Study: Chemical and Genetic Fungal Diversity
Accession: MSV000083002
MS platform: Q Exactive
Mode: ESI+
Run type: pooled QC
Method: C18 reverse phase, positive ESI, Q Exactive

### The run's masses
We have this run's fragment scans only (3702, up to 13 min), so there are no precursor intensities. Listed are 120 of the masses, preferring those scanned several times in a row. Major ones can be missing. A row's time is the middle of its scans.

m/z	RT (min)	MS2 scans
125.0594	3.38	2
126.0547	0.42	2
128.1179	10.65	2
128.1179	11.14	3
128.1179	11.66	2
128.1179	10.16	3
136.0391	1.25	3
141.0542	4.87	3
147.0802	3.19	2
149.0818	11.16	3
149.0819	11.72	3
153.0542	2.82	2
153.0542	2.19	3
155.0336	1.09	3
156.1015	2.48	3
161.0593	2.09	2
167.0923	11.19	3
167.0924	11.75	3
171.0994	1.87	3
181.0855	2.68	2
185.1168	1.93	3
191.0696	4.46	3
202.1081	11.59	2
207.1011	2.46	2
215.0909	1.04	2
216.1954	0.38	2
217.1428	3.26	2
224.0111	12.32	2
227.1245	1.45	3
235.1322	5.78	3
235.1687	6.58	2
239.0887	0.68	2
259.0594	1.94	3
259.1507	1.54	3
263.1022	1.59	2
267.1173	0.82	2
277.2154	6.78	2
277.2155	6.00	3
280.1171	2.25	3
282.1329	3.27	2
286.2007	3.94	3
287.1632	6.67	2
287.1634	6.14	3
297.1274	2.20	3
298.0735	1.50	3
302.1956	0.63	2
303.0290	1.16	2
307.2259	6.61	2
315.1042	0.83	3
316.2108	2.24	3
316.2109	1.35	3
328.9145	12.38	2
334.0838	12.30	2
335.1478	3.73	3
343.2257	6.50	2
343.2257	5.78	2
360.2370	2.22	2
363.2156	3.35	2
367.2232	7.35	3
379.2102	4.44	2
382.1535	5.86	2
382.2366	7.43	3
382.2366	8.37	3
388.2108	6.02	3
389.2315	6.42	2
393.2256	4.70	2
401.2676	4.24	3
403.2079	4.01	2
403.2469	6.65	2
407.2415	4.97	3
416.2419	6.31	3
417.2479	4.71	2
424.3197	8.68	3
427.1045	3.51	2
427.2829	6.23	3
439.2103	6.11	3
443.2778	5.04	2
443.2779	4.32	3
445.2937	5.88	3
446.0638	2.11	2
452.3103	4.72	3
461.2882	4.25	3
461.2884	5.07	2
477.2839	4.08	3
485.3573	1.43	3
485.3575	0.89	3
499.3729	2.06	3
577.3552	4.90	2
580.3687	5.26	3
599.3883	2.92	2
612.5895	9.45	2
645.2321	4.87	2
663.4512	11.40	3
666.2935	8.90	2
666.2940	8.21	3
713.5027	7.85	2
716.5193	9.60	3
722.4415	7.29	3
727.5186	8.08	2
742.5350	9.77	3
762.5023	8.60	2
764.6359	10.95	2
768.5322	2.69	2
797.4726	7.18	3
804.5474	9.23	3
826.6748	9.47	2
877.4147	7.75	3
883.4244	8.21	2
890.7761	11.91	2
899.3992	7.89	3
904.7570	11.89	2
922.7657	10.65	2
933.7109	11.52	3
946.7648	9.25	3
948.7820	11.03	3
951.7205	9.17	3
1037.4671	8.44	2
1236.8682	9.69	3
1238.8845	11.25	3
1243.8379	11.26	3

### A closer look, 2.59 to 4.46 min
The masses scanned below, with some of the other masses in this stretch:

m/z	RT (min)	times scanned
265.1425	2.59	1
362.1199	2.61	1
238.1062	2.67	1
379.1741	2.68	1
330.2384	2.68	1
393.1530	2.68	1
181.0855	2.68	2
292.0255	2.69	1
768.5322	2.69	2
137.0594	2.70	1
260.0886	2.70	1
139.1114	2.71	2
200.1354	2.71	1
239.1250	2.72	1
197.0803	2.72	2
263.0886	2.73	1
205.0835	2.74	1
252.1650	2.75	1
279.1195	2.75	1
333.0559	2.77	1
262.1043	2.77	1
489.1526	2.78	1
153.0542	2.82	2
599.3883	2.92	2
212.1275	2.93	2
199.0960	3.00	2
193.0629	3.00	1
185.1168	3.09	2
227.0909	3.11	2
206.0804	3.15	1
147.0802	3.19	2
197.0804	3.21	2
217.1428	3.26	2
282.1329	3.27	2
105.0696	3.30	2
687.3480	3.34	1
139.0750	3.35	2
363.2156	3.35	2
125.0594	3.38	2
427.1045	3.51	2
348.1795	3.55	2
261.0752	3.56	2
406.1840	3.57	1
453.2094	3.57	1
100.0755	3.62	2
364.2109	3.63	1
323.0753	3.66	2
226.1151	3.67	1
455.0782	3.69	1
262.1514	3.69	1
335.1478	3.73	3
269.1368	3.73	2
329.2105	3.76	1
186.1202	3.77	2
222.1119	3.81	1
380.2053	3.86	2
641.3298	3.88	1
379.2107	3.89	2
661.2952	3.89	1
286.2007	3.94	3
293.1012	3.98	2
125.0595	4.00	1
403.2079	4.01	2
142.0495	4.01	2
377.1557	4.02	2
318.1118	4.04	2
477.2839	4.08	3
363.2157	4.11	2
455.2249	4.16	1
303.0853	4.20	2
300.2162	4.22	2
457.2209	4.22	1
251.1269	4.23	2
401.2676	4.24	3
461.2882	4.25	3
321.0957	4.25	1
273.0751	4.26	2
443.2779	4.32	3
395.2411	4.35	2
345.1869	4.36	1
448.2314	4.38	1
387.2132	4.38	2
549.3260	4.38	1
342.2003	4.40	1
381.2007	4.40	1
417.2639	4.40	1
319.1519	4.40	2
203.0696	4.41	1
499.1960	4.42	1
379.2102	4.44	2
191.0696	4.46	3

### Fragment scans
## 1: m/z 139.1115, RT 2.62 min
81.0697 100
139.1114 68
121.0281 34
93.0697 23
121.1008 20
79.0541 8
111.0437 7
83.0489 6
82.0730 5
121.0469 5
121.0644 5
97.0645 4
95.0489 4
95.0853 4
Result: The ion is C9H15O+. Estimated probability 1.00.
Peak assignments: 139.1114 precursor; 121.1008 C9H13+ loss of H2O; 97.0645 C6H9O+ loss of C3H6; 95.0853 C7H11+ loss of C2H4O; 95.0489 C6H7O+ loss of C3H8; 93.0697 C7H9+ loss of C2H6O; 83.0489 C5H7O+ loss of C4H8; 81.0697 C6H9+ loss of C3H6O; 79.0541 C6H7+ loss of C3H8O

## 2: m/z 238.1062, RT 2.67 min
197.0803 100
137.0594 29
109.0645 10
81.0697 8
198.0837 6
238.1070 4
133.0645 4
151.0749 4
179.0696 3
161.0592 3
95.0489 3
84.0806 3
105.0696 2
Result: Tentative composition C12H16NO4+. Estimated probability 0.51.
Peak assignments: 238.1070 precursor; 197.0803 C10H13O4+ loss of C2H3N; 137.0594 C8H9O2+ loss of C4H7NO2; 109.0645 C7H9O+ loss of C5H7NO3; 81.0697 C6H9+ loss of C6H7NO4

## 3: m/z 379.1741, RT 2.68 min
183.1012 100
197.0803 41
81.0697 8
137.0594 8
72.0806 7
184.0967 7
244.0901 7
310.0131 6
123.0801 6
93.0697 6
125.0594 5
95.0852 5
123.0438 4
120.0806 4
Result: C20H27O7+; most likely C20H26O7 as [M+H]+. No structure assigned. Estimated probability 0.81.
Peak assignments: 197.0803 C10H13O4+ loss of C10H14O3; 183.1012 C10H15O3+ loss of C10H12O4; 137.0594 C8H9O2+; 125.0594 C7H9O2+; 123.0801 C8H11O+; 123.0438 C7H7O2+; 95.0852 C7H11+; 93.0697 C7H9+; 81.0697 C6H9+
Structure candidates for C20H26O7 [M+H]+, most likely first: 0.21 CC(=O)CC1CCCC=CC(=O)OC(CC(C)=O)CCC(=O)C=CC(=O)O1 (in silico); 0.79 none of these

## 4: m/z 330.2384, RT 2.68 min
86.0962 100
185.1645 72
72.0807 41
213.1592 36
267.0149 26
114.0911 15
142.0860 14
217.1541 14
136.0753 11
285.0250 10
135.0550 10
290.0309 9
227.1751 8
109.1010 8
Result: C16H32N3O4+; most likely C16H31N3O4 as [M+H]+. No structure assigned. Estimated probability 0.93.
Peak assignments: 227.1751 C12H23N2O2+ loss of C4H9NO2; 217.1541 C10H21N2O3+ loss of C6H11NO; 213.1592 C11H21N2O2+ loss of C5H11NO2; 185.1645 C10H21N2O+ loss of C6H11NO3; 142.0860 C7H12NO2+ loss of C9H20N2O2; 136.0753 C8H10NO+; 135.0550 C7H7N2O+; 114.0911 C6H12NO+; 109.1010 C8H13+; 86.0962 C5H12N+; 72.0807 C4H10N+
Structure candidates for C16H31N3O4 [M+H]+, most likely first: 0.11 Leu-Val-Val, CC(C)CC(N)C(=O)NC(C(=O)NC(C(=O)O)C(C)C)C(C)C; 0.05 Ile-Val-Val, CCC(C)C(N)C(=O)NC(C(=O)NC(C(=O)O)C(C)C)C(C)C; 0.05 Val-Ile-Val, CCC(C)C(NC(=O)C(N)C(C)C)C(=O)NC(C(=O)O)C(C)C; 0.03 Val-Leu-Val, CC(C)CC(NC(=O)C(N)C(C)C)C(=O)NC(C(=O)O)C(C)C; 0.76 none of these

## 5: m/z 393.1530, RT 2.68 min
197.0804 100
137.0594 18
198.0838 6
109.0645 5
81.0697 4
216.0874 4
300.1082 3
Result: The ion is C20H25O8+. Estimated probability 0.99.
Peak assignments: 197.0804 C10H13O4+ loss of C10H12O4; 137.0594 C8H9O2+; 109.0645 C7H9O+

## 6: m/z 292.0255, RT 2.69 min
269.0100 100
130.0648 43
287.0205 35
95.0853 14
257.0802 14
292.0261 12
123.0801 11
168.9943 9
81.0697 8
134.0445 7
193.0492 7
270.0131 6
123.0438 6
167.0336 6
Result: Probably not a sample metabolite as such: calcium adduct ion, CaC9H15NO5Cl+. Estimated probability 0.56.

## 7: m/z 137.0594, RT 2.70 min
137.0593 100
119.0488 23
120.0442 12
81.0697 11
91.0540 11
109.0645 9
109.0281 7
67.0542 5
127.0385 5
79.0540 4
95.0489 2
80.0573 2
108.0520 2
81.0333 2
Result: C8H9O2+; most likely C8H8O2 as [M+H]+. No structure assigned. Estimated probability 0.87.
Peak assignments: 137.0593 precursor; 119.0488 C8H7O+ loss of H2O; 109.0645 C7H9O+ loss of CO; 109.0281 C6H5O2+ loss of C2H4; 95.0489 C6H7O+ loss of C2H2O; 91.0540 C7H7+ loss of CH2O2; 81.0697 C6H9+ loss of C2O2; 81.0333 C5H5O+ loss of C3H4O; 79.0540 C6H7+ loss of C2H2O2; 67.0542 C5H7+ loss of C3H2O2

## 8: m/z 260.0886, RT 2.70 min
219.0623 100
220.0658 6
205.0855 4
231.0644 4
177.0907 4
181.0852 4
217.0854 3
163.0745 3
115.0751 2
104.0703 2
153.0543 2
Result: Tentative composition C12H15NNaO4+. This scan alone may not settle the call. Estimated probability 0.85.
Peak assignments: 219.0623 C10H12NaO4+ loss of C2H3N; 205.0855 C12H13O3+ loss of H2NNaO
Structure candidates for C12H15NO4 [M+Na]+, most likely first: 0.18 Ethopabate, CCOc1cc(NC(C)=O)ccc1C(=O)OC; 0.82 none of these

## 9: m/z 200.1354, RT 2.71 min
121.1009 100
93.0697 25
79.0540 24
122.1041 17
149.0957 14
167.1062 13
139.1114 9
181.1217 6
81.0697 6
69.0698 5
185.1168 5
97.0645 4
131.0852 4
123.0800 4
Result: C11H19O3+; most likely C11H18O3 as [M+H]+. No structure assigned. The selected precursor is its M+1 isotope peak. Estimated probability 0.89.

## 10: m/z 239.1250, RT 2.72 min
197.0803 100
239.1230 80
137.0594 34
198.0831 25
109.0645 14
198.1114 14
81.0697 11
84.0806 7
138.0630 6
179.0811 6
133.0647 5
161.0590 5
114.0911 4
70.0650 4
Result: Low-mass fragments fit 84.0806 C5H10N+, 81.0697 C6H9+. No confident formula. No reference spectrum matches.

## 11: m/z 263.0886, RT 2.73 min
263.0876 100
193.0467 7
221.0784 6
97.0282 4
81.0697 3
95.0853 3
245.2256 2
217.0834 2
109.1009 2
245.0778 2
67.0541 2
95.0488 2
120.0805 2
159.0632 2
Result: Losses from the precursor: H2O to 245.0778, C2H2O to 221.0784, CH2O2 to 217.0834. Low-mass fragments fit 120.0805 C8H10N+, 109.1009 C8H13+, 97.0282 C5H5O2+, 95.0853 C7H11+, 95.0488 C6H7O+, 81.0697 C6H9+, 67.0541 C5H7+. Often a marker: 120.0805 (phenylalanine immonium); isomers are possible. No confident formula. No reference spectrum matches.

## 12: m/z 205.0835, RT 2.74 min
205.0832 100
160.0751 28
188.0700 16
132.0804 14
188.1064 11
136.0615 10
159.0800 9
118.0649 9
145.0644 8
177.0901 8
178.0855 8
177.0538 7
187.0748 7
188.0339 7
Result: Low-mass fragments fit 136.0615 C5H6N5+, 132.0804 C9H10N+. Often a marker: 136.0615 (protonated adenine); isomers are possible. No confident formula. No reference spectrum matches.

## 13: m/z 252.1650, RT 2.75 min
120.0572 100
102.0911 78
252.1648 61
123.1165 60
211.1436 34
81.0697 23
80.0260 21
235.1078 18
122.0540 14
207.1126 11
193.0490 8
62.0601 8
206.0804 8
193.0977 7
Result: No confident formula. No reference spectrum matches.

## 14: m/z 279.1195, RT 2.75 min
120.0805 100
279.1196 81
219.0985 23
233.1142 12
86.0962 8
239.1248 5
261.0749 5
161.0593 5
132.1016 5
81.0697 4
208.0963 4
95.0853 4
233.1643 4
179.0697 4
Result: Losses from the precursor: CH2O2 to 233.1142, C2H4O2 to 219.0985. Low-mass fragments fit 120.0805 C8H10N+, 86.0962 C5H12N+. Often a marker: 120.0805 (phenylalanine immonium); isomers are possible. No confident formula. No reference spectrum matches.

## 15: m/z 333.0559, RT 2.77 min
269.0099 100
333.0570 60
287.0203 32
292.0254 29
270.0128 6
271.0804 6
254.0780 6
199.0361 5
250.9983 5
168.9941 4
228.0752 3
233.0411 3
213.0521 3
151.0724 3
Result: Tentative composition C14H14NaO8+. Another ion of the same compound would help confirm this. Some main peaks are unassigned, so the spectrum may be mixed.

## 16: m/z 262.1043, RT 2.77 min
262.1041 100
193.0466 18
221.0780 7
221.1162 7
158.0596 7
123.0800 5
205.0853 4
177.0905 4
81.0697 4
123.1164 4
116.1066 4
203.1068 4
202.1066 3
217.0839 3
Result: C12H17NNaO4+; most likely C12H17NO4 as [M+Na]+. No structure assigned. Another ion of the same compound would help confirm this. Estimated probability 0.70.
Peak assignments: 262.1041 precursor; 221.0780 C10H14NaO4+ loss of C2H3N; 217.0839 C11H14NaO3+ loss of CH3NO; 205.0853 C12H13O3+; 202.1066 C9H16NO4+ loss of C3HNa; 193.0466 C8H10NaO4+ loss of C4H7N; 177.0905 C11H13O2+ loss of CH4NNaO2; 158.0596 C10H8NO+; 123.1164 C9H15+ loss of C3H2NNaO4; 123.0800 C8H11O+ loss of C4H6NNaO3; 116.1066 C6H14NO+ loss of C6H3NaO3; 81.0697 C6H9+ loss of C6H8NNaO4

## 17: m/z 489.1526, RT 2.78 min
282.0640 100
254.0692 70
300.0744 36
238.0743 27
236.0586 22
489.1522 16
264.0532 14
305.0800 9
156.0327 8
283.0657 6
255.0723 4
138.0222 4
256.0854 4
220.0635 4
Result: Ranked ion formulas (unconfirmed): C20H29N2O10S+, score 0.27. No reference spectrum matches.

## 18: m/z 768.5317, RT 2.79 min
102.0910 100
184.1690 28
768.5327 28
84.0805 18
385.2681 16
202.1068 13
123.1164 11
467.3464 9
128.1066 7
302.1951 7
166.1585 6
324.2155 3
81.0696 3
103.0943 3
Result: Low-mass fragments fit 166.1585 C11H20N+, 128.1066 C7H14NO+, 123.1164 C9H15+, 102.0910 C5H12NO+, 84.0805 C5H10N+. Often a marker: 84.0805 (lysine or pipecolate immonium); isomers are possible. No confident formula. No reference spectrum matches.

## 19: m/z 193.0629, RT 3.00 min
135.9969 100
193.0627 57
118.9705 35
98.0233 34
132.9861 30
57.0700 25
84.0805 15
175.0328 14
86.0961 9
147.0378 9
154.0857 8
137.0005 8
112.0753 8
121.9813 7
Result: Low-mass fragments fit 112.0753 C6H10NO+, 86.0961 C5H12N+, 84.0805 C5H10N+, 57.0700 C4H9+. Often a marker: 84.0805 (lysine or pipecolate immonium); isomers are possible. No confident formula. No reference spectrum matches.

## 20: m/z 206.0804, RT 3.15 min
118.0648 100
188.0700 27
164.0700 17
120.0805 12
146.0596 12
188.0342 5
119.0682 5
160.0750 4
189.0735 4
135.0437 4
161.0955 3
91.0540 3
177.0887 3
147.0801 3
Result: C11H12NO3+; most likely C11H11NO3 as [M+H]+. No structure assigned. Estimated probability 0.83.
Peak assignments: 188.0700 C11H10NO2+ loss of H2O; 164.0700 C9H10NO2+ loss of C2H2O; 160.0750 C10H10NO+ loss of CH2O2; 146.0596 C9H8NO+ loss of C2H4O2; 120.0805 C8H10N+ loss of C3H2O3; 118.0648 C8H8N+ loss of C3H4O3
Structure candidates, most likely first: 0.30 2-acetamido-3-phenylprop-2-enoic acid, CC(=O)NC(=Cc1ccccc1)C(=O)O as [M+H]+; 0.04 2-acetamido-3-hydroxy-3-phenylpropanoic acid, CC(=O)NC(C(=O)O)C(O)c1ccccc1 as [M+H-H2O]+; 0.03 3-acetamido-2-phenylprop-2-enoic acid, CC(=O)NC=C(C(=O)O)c1ccccc1 as [M+H]+; 0.63 none of these

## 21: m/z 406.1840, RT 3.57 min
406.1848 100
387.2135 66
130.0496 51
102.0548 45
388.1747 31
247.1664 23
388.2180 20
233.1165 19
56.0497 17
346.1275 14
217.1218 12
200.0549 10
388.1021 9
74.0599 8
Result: C21H28NO7+; most likely C21H27NO7 as [M+H]+. No structure assigned. Estimated probability 0.94.
Peak assignments: 406.1848 precursor; 388.1747 C21H26NO6+ loss of H2O; 346.1275 C18H20NO6+ loss of C3H8O; 233.1165 C14H17O3+ loss of C7H11NO4; 217.1218 C14H17O2+ loss of C7H11NO5; 200.0549 C8H10NO5+; 130.0496 C5H8NO3+; 102.0548 C4H8NO2+; 74.0599 C3H8NO+; 56.0497 C3H6N+

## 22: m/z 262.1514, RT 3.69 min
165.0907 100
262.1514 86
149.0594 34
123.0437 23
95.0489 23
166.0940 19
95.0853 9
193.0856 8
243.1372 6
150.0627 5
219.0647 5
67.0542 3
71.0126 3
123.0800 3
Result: Low-mass fragments fit 123.0437 C7H7O2+, 95.0853 C7H11+, 95.0489 C6H7O+. No confident formula. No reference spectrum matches.

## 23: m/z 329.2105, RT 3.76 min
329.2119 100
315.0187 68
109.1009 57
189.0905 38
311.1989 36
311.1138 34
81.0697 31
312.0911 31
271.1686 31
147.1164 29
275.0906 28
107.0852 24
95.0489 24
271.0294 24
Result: The ion is C21H29O3+. Estimated probability 0.98.
Peak assignments: 329.2119 precursor; 311.1989 C21H27O2+ loss of H2O; 271.1686 C18H23O2+ loss of C3H6O; 189.0905 C12H13O2+ loss of C9H16O; 147.1164 C11H15+ loss of C10H14O3; 109.1009 C8H13+; 107.0852 C8H11+; 95.0489 C6H7O+; 81.0697 C6H9+

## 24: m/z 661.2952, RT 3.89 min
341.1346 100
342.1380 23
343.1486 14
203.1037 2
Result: Ranked ion formulas (unconfirmed): C36H46NaO10+, score 0.31. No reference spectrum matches.

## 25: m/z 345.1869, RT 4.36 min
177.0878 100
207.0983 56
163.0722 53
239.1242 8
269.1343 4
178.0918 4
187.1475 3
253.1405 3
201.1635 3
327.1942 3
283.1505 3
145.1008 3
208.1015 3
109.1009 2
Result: Tentative composition C13H25N6O5+. Another ion of the same compound would help confirm this. Estimated probability 0.84.
Peak assignments: 269.1343 C10H17N6O3+ loss of C3H8O2; 239.1242 C9H15N6O2+ loss of C4H10O3; 177.0878 C7H9N6+; 163.0722 C6H7N6+

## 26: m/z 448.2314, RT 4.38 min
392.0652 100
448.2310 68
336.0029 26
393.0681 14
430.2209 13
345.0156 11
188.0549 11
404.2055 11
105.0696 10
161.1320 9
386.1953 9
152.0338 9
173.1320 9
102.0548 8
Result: Tentative composition C24H34NO7+.

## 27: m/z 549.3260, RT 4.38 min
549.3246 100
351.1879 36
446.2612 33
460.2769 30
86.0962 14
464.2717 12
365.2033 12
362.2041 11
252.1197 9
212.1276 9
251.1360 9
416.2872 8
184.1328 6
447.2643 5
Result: Tentative composition C26H46N4NaO7+. Estimated probability 0.59.
Peak assignments: 549.3246 precursor; 464.2717 C22H39N3NaO6+ loss of C4H7NO; 460.2769 C23H39N3NaO5+ loss of C3H7NO2; 446.2612 C22H37N3NaO5+ loss of C4H9NO2; 416.2872 C22H39N3NaO3+ loss of C4H7NO4; 362.2041 C17H29N3NaO4+ loss of C9H17NO3; 252.1197 C11H19NNaO4+; 251.1360 C11H20N2NaO3+; 212.1276 C11H18NO3+; 184.1328 C10H18NO2+; 86.0962 C5H12N+

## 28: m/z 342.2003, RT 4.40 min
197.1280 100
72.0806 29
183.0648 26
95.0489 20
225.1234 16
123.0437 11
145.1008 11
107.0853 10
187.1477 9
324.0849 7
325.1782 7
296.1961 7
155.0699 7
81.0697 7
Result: C16H28N3O5+; most likely C16H27N3O5 as [M+H]+. No structure assigned. Estimated probability 0.79.
Peak assignments: 296.1961 C15H26N3O3+ loss of CH2O2; 225.1234 C11H17N2O3+ loss of C5H11NO2; 197.1280 C10H17N2O2+ loss of C6H11NO3; 187.1477 C14H19+ loss of C2H9N3O5; 183.0648 C9H11O4+ loss of C7H17N3O; 155.0699 C8H11O3+ loss of C8H17N3O2; 145.1008 C11H13+ loss of C5H15N3O5; 123.0437 C7H7O2+; 107.0853 C8H11+; 95.0489 C6H7O+; 81.0697 C6H9+; 72.0806 C4H10N+

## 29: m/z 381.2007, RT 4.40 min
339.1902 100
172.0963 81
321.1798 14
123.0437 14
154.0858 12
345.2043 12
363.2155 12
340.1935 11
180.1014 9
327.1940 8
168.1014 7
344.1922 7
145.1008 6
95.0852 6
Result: Tentative composition C19H29N2O6+. This scan alone may not settle the call. Estimated probability 0.72.
Peak assignments: 339.1902 C17H27N2O5+ loss of C2H2O; 321.1798 C17H25N2O4+ loss of C2H4O2; 180.1014 C10H14NO2+; 172.0963 C8H14NO3+; 168.1014 C9H14NO2+; 154.0858 C8H12NO2+; 145.1008 C11H13+; 123.0437 C7H7O2+; 95.0852 C7H11+

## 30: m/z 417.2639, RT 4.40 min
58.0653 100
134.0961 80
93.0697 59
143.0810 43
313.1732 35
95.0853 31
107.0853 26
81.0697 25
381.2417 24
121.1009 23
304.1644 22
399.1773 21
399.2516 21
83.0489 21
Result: Low-mass fragments fit 143.0810 C6H11N2O2+, 134.0961 C9H12N+, 121.1009 C9H13+, 107.0853 C8H11+, 95.0853 C7H11+, 93.0697 C7H9+, 83.0489 C5H7O+, 81.0697 C6H9+, 58.0653 C3H8N+. Ranked ion formulas (unconfirmed): C18H37N6O3S+, score 0.09. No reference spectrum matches.

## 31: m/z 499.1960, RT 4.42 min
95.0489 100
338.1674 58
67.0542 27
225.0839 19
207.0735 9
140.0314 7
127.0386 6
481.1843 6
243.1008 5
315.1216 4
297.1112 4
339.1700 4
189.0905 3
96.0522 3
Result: Tentative composition C27H31O9+. Estimated probability 0.76.
Peak assignments: 481.1843 C27H29O8+ loss of H2O; 315.1216 C18H19O5+ loss of C9H12O4; 297.1112 C18H17O4+; 243.1008 C15H15O3+; 127.0386 C6H7O3+; 95.0489 C6H7O+; 67.0542 C5H7+

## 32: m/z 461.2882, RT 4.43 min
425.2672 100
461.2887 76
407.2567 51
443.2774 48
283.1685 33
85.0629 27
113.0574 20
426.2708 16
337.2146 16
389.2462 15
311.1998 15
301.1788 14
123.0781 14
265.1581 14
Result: C27H41O6+; most likely C27H40O6 as [M+H]+. No structure assigned. Estimated probability 0.76.
Peak assignments: 461.2887 precursor; 443.2774 C27H39O5+ loss of H2O; 425.2672 C27H37O4+ loss of 2 H2O; 407.2567 C27H35O3+ loss of 3 H2O; 389.2462 C27H33O2+; 311.1998 C21H27O2+ loss of C6H14O4; 301.1788 C19H25O3+ loss of C8H16O3; 283.1685 C19H23O2+ loss of C8H18O4

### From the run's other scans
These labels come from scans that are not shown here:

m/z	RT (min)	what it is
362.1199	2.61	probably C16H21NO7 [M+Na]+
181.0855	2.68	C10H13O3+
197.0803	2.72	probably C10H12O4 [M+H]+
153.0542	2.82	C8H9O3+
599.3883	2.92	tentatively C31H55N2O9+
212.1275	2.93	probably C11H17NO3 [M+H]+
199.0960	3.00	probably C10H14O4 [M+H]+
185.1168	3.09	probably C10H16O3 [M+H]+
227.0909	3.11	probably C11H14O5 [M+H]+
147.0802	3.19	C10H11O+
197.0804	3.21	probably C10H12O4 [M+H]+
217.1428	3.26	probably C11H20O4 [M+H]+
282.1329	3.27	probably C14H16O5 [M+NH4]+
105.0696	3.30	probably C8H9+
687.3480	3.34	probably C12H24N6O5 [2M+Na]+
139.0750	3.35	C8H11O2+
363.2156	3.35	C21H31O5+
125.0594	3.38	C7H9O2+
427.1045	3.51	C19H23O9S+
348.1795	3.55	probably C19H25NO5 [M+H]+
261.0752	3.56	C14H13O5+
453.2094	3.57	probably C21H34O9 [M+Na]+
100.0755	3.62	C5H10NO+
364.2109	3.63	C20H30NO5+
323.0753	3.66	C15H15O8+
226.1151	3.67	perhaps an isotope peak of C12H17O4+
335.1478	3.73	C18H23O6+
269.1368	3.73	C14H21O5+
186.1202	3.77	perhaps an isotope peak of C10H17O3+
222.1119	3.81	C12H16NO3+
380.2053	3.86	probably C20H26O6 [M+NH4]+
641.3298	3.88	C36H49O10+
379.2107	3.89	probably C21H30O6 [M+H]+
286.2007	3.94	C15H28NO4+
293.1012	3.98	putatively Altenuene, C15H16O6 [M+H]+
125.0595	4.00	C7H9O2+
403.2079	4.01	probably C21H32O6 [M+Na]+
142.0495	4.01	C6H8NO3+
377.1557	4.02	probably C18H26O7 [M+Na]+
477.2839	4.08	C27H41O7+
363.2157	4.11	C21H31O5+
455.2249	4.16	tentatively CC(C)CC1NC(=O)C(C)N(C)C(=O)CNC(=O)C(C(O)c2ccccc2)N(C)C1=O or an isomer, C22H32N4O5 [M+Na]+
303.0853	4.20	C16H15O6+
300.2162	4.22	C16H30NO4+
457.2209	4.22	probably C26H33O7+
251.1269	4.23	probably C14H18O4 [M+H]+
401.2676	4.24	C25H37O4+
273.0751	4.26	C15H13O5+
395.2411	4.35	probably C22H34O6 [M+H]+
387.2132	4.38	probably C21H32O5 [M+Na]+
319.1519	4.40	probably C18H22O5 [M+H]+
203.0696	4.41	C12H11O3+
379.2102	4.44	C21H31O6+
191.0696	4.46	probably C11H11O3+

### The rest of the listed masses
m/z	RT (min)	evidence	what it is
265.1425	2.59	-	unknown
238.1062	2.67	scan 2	tentatively C12H16NO4+
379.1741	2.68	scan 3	probably C20H26O7 [M+H]+
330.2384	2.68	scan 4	probably C16H31N3O4 [M+H]+
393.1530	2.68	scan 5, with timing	probably [2M+H]+ of the molecule that gives 197.0803 (C10H12O4)
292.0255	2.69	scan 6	probably a calcium adduct ion
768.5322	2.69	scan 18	unknown
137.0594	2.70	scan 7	probably C8H8O2 [M+H]+
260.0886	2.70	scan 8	tentatively C12H15NNaO4+
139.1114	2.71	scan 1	C9H15O+
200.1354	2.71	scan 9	perhaps an isotope peak of C11H19O3+
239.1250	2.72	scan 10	unknown
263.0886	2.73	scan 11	unknown
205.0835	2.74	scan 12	unknown
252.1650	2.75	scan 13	unknown
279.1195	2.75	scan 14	unknown
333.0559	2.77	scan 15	tentatively C14H14NaO8+ (the spectrum may be mixed)
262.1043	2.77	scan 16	probably C12H17NO4 [M+Na]+
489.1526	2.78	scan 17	unknown
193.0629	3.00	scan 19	unknown
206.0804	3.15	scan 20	probably C11H11NO3 [M+H]+
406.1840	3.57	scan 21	probably C21H27NO7 [M+H]+
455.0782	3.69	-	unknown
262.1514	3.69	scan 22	unknown
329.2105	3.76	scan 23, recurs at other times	C21H29O3+ (perhaps background, or a peak's tail)
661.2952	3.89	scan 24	unknown
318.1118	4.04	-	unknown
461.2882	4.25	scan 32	probably C27H40O6 [M+H]+
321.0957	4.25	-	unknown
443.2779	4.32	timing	probably [M+H-H2O]+ of the molecule that gives 461.2882 (C27H40O6)
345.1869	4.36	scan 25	tentatively C13H25N6O5+
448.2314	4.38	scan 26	tentatively C24H34NO7+
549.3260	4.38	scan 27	tentatively C26H46N4NaO7+
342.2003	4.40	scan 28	probably C16H27N3O5 [M+H]+
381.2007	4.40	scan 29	tentatively C19H29N2O6+
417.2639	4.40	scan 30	unknown
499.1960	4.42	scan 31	tentatively C27H31O9+

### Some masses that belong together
- At 2.72 min, 2 masses probably come from one molecule, C10H12O4: 197.0803 [M+H]+ and 393.1530 [2M+H]+.
- At 4.25 min, 2 masses probably come from one molecule, C27H40O6: 461.2882 [M+H]+ and 443.2779 [M+H-H2O]+.